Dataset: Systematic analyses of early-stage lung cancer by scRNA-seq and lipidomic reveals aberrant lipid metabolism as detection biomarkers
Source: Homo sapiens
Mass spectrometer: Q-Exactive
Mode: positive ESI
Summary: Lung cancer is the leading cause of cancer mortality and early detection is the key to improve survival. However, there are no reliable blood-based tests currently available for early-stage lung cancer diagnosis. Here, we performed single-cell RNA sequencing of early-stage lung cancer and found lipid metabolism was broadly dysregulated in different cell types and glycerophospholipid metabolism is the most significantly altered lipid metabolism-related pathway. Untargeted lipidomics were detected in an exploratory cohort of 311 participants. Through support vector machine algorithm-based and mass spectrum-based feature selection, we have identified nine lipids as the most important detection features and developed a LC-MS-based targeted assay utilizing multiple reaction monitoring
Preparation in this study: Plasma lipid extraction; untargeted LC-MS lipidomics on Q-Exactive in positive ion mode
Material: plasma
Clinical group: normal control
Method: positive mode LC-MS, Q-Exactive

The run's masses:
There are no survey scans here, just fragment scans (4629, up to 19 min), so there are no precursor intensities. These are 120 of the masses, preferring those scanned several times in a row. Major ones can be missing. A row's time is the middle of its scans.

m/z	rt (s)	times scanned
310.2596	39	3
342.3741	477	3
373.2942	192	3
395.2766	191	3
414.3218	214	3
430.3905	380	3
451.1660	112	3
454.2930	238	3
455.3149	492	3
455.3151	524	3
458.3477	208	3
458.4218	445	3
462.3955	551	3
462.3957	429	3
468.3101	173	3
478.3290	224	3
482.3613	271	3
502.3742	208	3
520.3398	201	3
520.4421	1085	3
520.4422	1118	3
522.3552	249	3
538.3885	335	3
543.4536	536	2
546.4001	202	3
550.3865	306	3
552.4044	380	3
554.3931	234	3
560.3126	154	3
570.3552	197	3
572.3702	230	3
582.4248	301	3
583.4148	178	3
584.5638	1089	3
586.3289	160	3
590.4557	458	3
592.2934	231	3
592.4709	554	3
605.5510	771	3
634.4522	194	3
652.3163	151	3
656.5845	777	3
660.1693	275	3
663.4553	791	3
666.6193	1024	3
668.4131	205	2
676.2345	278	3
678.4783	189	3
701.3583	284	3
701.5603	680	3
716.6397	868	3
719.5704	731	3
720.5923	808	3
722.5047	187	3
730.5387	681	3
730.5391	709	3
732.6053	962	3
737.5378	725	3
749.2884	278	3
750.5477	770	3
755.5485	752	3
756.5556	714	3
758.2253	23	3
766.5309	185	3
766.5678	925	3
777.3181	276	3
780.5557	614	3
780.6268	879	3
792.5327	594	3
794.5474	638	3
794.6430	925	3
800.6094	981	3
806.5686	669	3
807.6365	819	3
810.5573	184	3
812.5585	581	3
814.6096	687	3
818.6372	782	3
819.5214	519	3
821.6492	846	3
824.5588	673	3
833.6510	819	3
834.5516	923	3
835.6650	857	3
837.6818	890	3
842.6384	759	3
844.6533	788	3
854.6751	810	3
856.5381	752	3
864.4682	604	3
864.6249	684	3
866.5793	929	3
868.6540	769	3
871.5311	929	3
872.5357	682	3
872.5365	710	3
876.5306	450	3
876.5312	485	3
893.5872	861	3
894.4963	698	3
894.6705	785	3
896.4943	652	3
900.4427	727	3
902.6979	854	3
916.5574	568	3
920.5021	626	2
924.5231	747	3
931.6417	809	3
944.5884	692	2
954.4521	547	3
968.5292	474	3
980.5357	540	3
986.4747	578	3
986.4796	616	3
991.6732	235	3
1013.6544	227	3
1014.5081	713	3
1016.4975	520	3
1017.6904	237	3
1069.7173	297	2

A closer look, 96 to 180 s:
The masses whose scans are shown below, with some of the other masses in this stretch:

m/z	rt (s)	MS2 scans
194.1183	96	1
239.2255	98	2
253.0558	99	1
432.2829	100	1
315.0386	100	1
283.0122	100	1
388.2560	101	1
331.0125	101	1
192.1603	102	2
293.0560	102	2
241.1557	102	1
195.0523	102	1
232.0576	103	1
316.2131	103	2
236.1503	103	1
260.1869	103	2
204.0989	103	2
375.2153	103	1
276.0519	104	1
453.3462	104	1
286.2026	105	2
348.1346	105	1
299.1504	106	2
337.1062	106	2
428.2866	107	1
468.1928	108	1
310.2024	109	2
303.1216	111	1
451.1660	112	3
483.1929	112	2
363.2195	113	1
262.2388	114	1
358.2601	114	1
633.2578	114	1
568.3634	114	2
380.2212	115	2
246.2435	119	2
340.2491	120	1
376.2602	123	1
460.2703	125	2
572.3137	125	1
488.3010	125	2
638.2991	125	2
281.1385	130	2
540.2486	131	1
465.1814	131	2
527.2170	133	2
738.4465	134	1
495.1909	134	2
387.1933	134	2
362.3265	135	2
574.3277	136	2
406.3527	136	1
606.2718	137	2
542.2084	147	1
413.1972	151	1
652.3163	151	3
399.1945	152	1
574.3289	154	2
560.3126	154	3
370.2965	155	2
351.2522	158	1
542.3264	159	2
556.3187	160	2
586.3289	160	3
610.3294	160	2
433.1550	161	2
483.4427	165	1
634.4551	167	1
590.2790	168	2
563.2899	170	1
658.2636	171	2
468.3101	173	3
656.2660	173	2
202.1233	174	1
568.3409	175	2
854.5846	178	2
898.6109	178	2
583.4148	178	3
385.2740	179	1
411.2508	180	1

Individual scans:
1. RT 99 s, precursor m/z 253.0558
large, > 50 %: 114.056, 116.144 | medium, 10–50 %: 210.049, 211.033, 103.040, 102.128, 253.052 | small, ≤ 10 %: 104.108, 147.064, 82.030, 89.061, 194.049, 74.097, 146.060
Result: Best ion formula, uncertain: C7H10N4NaO5+. This ion alone may not settle the call.
Annotated peaks:
- 82.030 C4H4NO+
- 89.061 C4H9O2+
- 103.040 C4H7O3+
- 114.056 C5H8NO2+
- 147.064 C5H8N4Na+
- 210.049 C6H9N3NaO4+
- 211.033 C6H8N2NaO5+

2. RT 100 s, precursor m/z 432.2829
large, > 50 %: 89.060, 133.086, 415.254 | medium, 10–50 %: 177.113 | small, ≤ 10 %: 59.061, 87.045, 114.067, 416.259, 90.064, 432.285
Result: Likely Nonaethylene glycol, OCCOCCOCCOCCOCCOCCOCCOCCOCCO (C18H38O10, [M+NH4]+). Likely class: Organooxygen compounds.
Structure candidates for C18H38O10 [M+NH4]+, most likely first:
- Nonaethylene glycol, OCCOCCOCCOCCOCCOCCOCCOCCOCCO (0.86)
- none of these (0.14)
Annotated peaks:
- 87.045 C4H7O2+
- 89.060 C4H9O2+ from *CCOCCO
- 133.086 C6H13O3+ from *CCOCCOCCO
- 177.113 C8H17O4+ from *CCOCCOCCOCCO
- 415.254 C18H39O10+
- 432.285 precursor

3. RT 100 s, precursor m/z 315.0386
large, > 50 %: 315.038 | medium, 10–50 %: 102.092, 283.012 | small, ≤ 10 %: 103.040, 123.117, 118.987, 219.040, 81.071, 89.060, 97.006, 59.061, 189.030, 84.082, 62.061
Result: Best ion formula, uncertain: C7H18NaO8P2+.

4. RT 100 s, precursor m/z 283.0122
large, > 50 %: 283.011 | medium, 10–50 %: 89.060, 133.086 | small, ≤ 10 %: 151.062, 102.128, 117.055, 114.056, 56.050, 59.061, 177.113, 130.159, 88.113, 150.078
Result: Fragments with one fitting formula: 117.055 C5H9O3+, 89.060 C4H9O2+, 59.061 C2H7N2+, 56.050 C3H6N+.

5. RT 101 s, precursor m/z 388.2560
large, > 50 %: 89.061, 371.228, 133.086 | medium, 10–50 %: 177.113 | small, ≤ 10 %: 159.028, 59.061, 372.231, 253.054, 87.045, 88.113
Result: Likely Octaethylene glycol, OCCOCCOCCOCCOCCOCCOCCOCCO (C16H34O9, [M+NH4]+).
Structure candidates for C16H34O9 [M+NH4]+, most likely first:
- Octaethylene glycol, OCCOCCOCCOCCOCCOCCOCCOCCO (0.90)
- none of these (0.10)
Annotated peaks:
- 87.045 C4H7O2+
- 89.061 C4H9O2+ from *CCOCCO
- 133.086 C6H13O3+ from *CCOCCOCCO
- 177.113 C8H17O4+ from *CCOCCOCCOCCO
- 371.228 C16H35O9+

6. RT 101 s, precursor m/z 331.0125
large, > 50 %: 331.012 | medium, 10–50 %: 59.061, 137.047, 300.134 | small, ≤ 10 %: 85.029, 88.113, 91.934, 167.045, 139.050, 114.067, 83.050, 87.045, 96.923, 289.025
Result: Fragments with one fitting formula: 88.113 C5H14N+, 87.045 C4H7O2+, 85.029 C4H5O2+, 59.061 C2H7N2+.

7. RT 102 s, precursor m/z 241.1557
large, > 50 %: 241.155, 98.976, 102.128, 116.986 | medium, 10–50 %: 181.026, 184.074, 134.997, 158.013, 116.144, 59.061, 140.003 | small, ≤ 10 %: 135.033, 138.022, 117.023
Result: Fragments with one fitting formula: 116.144 C7H18N+, 102.128 C6H16N+, 59.061 C2H7N2+.

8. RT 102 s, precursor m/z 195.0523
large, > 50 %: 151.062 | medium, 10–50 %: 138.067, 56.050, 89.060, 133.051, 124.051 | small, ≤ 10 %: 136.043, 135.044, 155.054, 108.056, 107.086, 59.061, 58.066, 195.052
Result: Ion C7H7N4O3+, likely [M+H]+ of C7H6N4O3; structure open. Likely class: Imidazopyrimidines.
Structure candidates for C7H6N4O3 [M+H]+, most likely first:
- Cn1cnc2ncn(C(=O)O)c(=O)c21 (in silico) (0.12)
- Cn1cnc2c(=O)n(C(=O)O)cnc21 (in silico) (0.04)
- none of these (0.84)
Annotated peaks:
- 108.056 C5H6N3+
- 124.051 C5H6N3O+
- 133.051 C6H5N4+
- 151.062 C6H7N4O+
- 195.052 precursor

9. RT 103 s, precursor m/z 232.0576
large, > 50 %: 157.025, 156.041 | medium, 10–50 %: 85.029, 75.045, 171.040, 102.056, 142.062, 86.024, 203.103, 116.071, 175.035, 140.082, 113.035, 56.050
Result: Best ion formula, uncertain: C7H10N3O6+.
Annotated peaks:
- 56.050 C3H6N+
- 75.045 C3H7O2+
- 85.029 C4H5O2+
- 86.024 C3H4NO2+
- 102.056 C4H8NO2+
- 113.035 C4H5N2O2+
- 116.071 C5H10NO2+
- 142.062 C5H8N3O2+
- 156.041 C5H6N3O3+
- 157.025 C5H5N2O4+
- 171.040 C6H7N2O4+
- 175.035 C5H7N2O5+

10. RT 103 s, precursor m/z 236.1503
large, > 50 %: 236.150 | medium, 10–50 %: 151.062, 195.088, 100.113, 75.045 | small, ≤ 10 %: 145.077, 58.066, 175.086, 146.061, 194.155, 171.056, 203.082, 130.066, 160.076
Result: Best ion formula, uncertain: C10H22NO5+. A better scan would help confirm this.

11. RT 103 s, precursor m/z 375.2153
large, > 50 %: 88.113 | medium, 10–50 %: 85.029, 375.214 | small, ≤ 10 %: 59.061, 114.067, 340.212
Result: Composition C22H31O5+; not identified further. A better scan would help confirm this. Much of the strong signal is not assigned to this ion.

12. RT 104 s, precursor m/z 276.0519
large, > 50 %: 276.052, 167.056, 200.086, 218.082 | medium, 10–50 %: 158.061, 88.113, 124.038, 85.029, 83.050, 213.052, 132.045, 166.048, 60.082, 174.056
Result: Fragments with one fitting formula: 85.029 C4H5O2+, 60.082 C3H10N+.

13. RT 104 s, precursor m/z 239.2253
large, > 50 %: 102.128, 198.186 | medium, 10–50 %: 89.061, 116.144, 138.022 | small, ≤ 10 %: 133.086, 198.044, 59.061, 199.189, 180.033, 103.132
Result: Fragments with one fitting formula: 116.144 C7H18N+, 102.128 C6H16N+, 59.061 C2H7N2+.

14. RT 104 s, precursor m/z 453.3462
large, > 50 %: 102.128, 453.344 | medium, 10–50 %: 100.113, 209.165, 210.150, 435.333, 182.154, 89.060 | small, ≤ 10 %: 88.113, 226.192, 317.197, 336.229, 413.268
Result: Tentatively O=C1CCCCCNC(=O)CCCCCNC(=O)CCCCCNC(=O)CCCCCN1 (C24H44N4O4, [M+H]+). A better scan would help confirm this.
Structure candidates for C24H44N4O4 [M+H]+, most likely first:
- O=C1CCCCCNC(=O)CCCCCNC(=O)CCCCCNC(=O)CCCCCN1 (0.66)
- none of these (0.34)
Annotated peaks:
- 88.113 C5H14N+
- 100.113 C6H14N+
- 102.128 C6H16N+
- 182.154 C11H20NO+
- 209.165 C12H21N2O+
- 210.150 C12H20NO2+
- 226.192 C12H24N3O+
- 336.229 C18H30N3O3+
- 435.333 C24H43N4O3+
- 453.344 precursor

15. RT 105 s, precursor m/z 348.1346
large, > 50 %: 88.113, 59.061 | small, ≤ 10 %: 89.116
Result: Fragments with one fitting formula: 88.113 C5H14N+, 59.061 C2H7N2+. Formula candidates: C20H18N3O3+, score 0.53. The first would be C20H17N3O3 as [M+H]+.

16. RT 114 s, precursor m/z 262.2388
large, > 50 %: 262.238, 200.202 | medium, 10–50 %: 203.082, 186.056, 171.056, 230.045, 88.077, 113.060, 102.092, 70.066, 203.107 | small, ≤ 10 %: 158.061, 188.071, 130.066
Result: Likely 2-[2-(2-hydroxyethoxy)ethyl-octylamino]ethanol, CCCCCCCCN(CCO)CCOCCO (C14H31NO3, [M+H]+).

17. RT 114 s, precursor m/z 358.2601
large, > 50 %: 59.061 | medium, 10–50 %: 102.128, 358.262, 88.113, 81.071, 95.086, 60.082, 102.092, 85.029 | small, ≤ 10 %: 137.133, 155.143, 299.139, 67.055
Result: Fragments with one fitting formula: 102.128 C6H16N+, 95.086 C7H11+, 88.113 C5H14N+, 85.029 C4H5O2+, 81.071 C6H9+, 60.082 C3H10N+, 59.061 C2H7N2+.

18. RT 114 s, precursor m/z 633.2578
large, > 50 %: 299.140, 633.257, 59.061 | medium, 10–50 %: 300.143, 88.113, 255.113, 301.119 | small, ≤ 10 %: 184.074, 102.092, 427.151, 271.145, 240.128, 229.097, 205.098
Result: Best ion formula, uncertain: C33H37N4O9+. This spectrum alone may not be enough to confirm it.
Annotated peaks:
- 59.061 C2H7N2+
- 88.113 C5H14N+
- 102.092 C5H12NO+
- 205.098 C11H13N2O2+
- 229.097 C13H13N2O2+
- 255.113 C15H15N2O2+
- 271.145 C16H19N2O2+
- 299.140 C17H19N2O3+
- 301.119 C16H17N2O4+
- 633.257 precursor

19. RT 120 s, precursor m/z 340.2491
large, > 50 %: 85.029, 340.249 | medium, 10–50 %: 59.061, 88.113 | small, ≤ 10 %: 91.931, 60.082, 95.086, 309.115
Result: CAR 12:2, C19H33NO4, [M+H]+; acylcarnitine by its class-specific fragments.
Annotated peaks:
- 60.082 C3H10N+
- 85.029 C4H5O2+
- 88.113 C5H14N+
- 95.086 C7H11+
- 340.249 precursor

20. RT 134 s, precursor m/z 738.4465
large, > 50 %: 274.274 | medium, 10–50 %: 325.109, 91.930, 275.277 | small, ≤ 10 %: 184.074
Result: Formula candidates: C36H68NO12S+, score 0.08.

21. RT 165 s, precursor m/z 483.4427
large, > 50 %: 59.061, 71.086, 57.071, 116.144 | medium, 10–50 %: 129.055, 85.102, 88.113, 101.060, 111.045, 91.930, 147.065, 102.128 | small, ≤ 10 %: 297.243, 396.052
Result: Ion C30H59O4+, likely [M+H]+ of C30H58O4; structure open. A better scan would help confirm this.
Structure candidates for C30H58O4 [M+H]+, most likely first:
- bis(10-methylundecyl) hexanedioate, CC(C)CCCCCCCCCOC(=O)CCCCC(=O)OCCCCCCCCCC(C)C (0.21)
- didodecyl hexanedioate, CCCCCCCCCCCCOC(=O)CCCCC(=O)OCCCCCCCCCCCC (0.08)
- bis(2-ethyldecyl) hexanedioate, CCCCCCCCC(CC)COC(=O)CCCCC(=O)OCC(CC)CCCCCCCC (0.04)
- bis(2-butyloctyl) hexanedioate, CCCCCCC(CCCC)COC(=O)CCCCC(=O)OCC(CCCC)CCCCCC (0.04)
- none of these (0.63)
Annotated peaks:
- 57.071 C4H9+
- 71.086 C5H11+
- 85.102 C6H13+
- 101.060 C5H9O2+
- 111.045 C6H7O2+
- 129.055 C6H9O3+
- 147.065 C6H11O4+
- 297.243 C18H33O3+

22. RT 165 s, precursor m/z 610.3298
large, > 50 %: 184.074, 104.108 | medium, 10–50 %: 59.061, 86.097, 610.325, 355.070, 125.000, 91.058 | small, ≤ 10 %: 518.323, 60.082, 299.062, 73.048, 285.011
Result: Fragments with one fitting formula: 104.108 C5H14NO+, 86.097 C5H12N+, 60.082 C3H10N+, 59.061 C2H7N2+.

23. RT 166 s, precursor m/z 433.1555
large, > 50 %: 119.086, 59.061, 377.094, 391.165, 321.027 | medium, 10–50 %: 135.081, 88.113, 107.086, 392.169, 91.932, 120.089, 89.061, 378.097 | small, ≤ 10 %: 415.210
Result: Losses from the precursor: C4H8 to 377.094. Fragments with one fitting formula: 119.086 C9H11+, 107.086 C8H11+, 89.061 C4H9O2+, 88.113 C5H14N+, 59.061 C2H7N2+.

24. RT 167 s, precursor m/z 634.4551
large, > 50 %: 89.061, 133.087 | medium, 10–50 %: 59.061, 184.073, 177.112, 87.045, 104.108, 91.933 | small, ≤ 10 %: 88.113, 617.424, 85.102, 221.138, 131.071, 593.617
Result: Fragments with one fitting formula: 104.108 C5H14NO+, 89.061 C4H9O2+, 88.113 C5H14N+, 87.045 C4H7O2+, 85.102 C6H13+, 59.061 C2H7N2+.

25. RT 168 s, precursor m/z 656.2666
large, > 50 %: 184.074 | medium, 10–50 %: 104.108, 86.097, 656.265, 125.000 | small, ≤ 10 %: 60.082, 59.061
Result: Fragments with one fitting formula: 104.108 C5H14NO+, 86.097 C5H12N+, 60.082 C3H10N+, 59.061 C2H7N2+.

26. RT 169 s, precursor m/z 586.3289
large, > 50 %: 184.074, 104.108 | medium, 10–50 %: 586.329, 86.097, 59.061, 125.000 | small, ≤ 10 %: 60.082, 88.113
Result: Fragments with one fitting formula: 104.108 C5H14NO+, 88.113 C5H14N+, 86.097 C5H12N+, 60.082 C3H10N+, 59.061 C2H7N2+. Formula candidates: C35H44N3O5+, score 0.22.

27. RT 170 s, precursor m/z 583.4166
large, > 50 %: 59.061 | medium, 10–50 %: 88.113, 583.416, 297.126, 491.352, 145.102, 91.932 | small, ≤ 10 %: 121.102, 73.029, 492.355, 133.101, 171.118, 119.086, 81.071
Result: Best ion formula, uncertain: C40H55O3+. This spectrum alone may not be enough to confirm it. Much of the strong signal is not assigned to this ion.

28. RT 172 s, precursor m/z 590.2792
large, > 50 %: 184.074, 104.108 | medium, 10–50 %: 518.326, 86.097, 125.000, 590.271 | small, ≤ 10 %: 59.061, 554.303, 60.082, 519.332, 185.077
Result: Formula candidates: C32H45KN3O3S+, score 0.52. The first would be C32H45N3O3S as [M+K]+. Under C32H45KN3O3S+: assigned ions: 104.108 C5H14NO+, 86.097 C5H12N+, 60.082 C3H10N+, 59.061 C2H7N2+.

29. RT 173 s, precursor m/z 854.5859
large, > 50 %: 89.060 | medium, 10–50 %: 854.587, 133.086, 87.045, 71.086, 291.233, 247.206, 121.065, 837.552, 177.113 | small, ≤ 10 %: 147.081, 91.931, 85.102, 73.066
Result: Tentatively CCCCCCCCCc1ccc(OCCOCCOCCOCCOCCOCCOCCOCCOCCOCCOCCOCCOCCOCCO)cc1 or a related isomer (C43H80O15, [M+NH4]+).
Structure candidates for C43H80O15 [M+NH4]+, most likely first:
- CCCCCCCCCc1ccc(OCCOCCOCCOCCOCCOCCOCCOCCOCCOCCOCCOCCOCCOCCO)cc1 (0.33)
- CCC(C)CCC(CC)c1ccc(OCCOCCOCCOCCOCCOCCOCCOCCOCCOCCOCCOCCOCCOCCO)cc1 (0.06)
- CCCCCCC(C)(C)c1ccc(OCCOCCOCCOCCOCCOCCOCCOCCOCCOCCOCCOCCOCCOCCO)cc1 (0.04)
- none of these (0.57)
Annotated peaks:
- 71.086 C5H11+
- 73.066 C4H9O+
- 85.102 C6H13+
- 87.045 C4H7O2+
- 89.060 C4H9O2+
- 121.065 C8H9O+
- 133.086 C6H13O3+
- 147.081 C10H11O+
- 177.113 C8H17O4+
- 247.206 C17H27O+
- 291.233 C19H31O2+
- 854.587 precursor

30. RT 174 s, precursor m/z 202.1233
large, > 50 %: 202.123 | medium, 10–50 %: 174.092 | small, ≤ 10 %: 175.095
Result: Tentatively 6-ethoxy-2,4-dimethylquinoline, CCOc1ccc2nc(C)cc(C)c2c1 (C13H15NO, [M+H]+).
Structure candidates for C13H15NO [M+H]+, most likely first:
- 6-ethoxy-2,4-dimethylquinoline, CCOc1ccc2nc(C)cc(C)c2c1 (0.66)
- none of these (0.34)
Annotated peaks:
- 174.092 C11H12NO+
- 202.123 precursor

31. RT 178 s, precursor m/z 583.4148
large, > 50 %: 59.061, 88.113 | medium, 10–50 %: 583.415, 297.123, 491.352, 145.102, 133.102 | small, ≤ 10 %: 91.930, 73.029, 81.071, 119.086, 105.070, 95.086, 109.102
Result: Best ion formula, uncertain: C40H55O3+. Much of the strong signal is not assigned to this ion.

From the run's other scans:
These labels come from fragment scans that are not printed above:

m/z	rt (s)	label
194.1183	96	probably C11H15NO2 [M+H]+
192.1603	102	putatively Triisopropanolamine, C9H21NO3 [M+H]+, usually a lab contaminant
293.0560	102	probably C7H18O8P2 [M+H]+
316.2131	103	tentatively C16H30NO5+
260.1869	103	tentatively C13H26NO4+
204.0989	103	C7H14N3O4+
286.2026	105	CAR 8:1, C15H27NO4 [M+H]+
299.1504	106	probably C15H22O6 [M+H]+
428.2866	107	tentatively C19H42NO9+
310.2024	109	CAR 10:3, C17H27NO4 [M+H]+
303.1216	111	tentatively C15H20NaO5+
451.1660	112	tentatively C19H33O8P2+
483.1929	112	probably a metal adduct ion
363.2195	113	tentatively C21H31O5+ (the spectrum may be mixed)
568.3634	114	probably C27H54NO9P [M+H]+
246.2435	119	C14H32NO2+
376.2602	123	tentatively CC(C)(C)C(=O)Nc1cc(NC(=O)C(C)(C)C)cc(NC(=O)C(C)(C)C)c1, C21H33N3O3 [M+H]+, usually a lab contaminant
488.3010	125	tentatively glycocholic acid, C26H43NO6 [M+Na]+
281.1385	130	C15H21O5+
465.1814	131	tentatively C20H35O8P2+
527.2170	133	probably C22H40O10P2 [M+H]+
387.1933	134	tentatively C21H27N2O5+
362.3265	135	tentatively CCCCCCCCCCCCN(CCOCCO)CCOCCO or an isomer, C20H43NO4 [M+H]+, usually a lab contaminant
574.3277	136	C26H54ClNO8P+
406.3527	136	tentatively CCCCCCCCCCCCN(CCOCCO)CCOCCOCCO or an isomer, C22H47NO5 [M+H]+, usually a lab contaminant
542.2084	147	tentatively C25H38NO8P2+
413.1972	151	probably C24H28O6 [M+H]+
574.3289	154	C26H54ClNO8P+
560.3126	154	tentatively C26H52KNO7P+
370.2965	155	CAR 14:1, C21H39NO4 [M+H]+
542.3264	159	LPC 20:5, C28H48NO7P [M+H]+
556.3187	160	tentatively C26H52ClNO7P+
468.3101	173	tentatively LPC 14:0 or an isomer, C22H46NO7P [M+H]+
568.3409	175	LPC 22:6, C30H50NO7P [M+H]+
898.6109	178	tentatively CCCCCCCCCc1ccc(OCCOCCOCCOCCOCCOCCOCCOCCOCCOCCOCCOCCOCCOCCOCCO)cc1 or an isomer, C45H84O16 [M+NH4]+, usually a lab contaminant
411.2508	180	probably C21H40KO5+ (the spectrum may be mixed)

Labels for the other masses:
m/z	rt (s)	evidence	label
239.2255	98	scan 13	not assigned
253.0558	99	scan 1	tentatively C7H10N4NaO5+
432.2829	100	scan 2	likely Nonaethylene glycol, C18H38O10 [M+NH4]+, usually a lab contaminant
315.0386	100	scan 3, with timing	probably [M+Na]+ of the molecule that gives 293.0560 (C7H18O8P2)
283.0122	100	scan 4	not assigned
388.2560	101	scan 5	likely Octaethylene glycol, C16H34O9 [M+NH4]+, usually a lab contaminant
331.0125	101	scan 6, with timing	probably [M+K]+ of the molecule that gives 293.0560 (C7H18O8P2)
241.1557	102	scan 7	not assigned
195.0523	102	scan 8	probably C7H6N4O3 [M+H]+
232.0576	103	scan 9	tentatively C7H10N3O6+
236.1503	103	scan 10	tentatively C10H22NO5+
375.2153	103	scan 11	probably C22H31O5+ (the spectrum may be mixed)
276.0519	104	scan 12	not assigned
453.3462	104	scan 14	tentatively O=C1CCCCCNC(=O)CCCCCNC(=O)CCCCCNC(=O)CCCCCN1, C24H44N4O4 [M+H]+, usually a lab contaminant
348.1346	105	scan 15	not assigned
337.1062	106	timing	probably [M+K]+ of the molecule that gives 299.1504 (C15H22O6)
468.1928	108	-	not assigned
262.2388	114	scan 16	likely 2-[2-(2-hydroxyethoxy)ethyl-octylamino]ethanol, C14H31NO3 [M+H]+, usually a lab contaminant
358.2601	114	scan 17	not assigned
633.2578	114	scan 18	tentatively C33H37N4O9+
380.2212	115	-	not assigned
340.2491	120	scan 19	CAR 12:2, C19H33NO4 [M+H]+
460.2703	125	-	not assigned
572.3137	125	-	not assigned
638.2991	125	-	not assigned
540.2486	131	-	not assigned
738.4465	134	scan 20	not assigned
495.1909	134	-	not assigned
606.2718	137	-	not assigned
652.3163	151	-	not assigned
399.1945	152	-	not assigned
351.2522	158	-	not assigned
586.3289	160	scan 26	not assigned
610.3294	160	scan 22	not assigned
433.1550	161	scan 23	not assigned
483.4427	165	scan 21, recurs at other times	probably C30H58O4 [M+H]+ (perhaps background, or a peak's tail)
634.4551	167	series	likely an ethoxylated polymer, one of a series with steps of C2H4O
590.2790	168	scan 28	not assigned
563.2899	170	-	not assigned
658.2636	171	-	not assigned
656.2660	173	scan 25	not assigned
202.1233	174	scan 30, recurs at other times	tentatively 6-ethoxy-2,4-dimethylquinoline, C13H15NO [M+H]+ (perhaps background, or a peak's tail)
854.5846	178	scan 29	tentatively CCCCCCCCCc1ccc(OCCOCCOCCOCCOCCOCCOCCOCCOCCOCCOCCOCCOCCOCCO)cc1 or an isomer, C43H80O15 [M+NH4]+, usually a lab contaminant
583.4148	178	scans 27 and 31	tentatively C40H55O3+ (the spectrum may be mixed)
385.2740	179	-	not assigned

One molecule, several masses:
- At 102 s, 3 masses probably come from one molecule, C7H18O8P2: 293.0560 [M+H]+, 315.0386 [M+Na]+ and 331.0125 [M+K]+.
- At 106 s, 2 masses probably come from one molecule, C15H22O6: 299.1504 [M+H]+ and 337.1062 [M+K]+.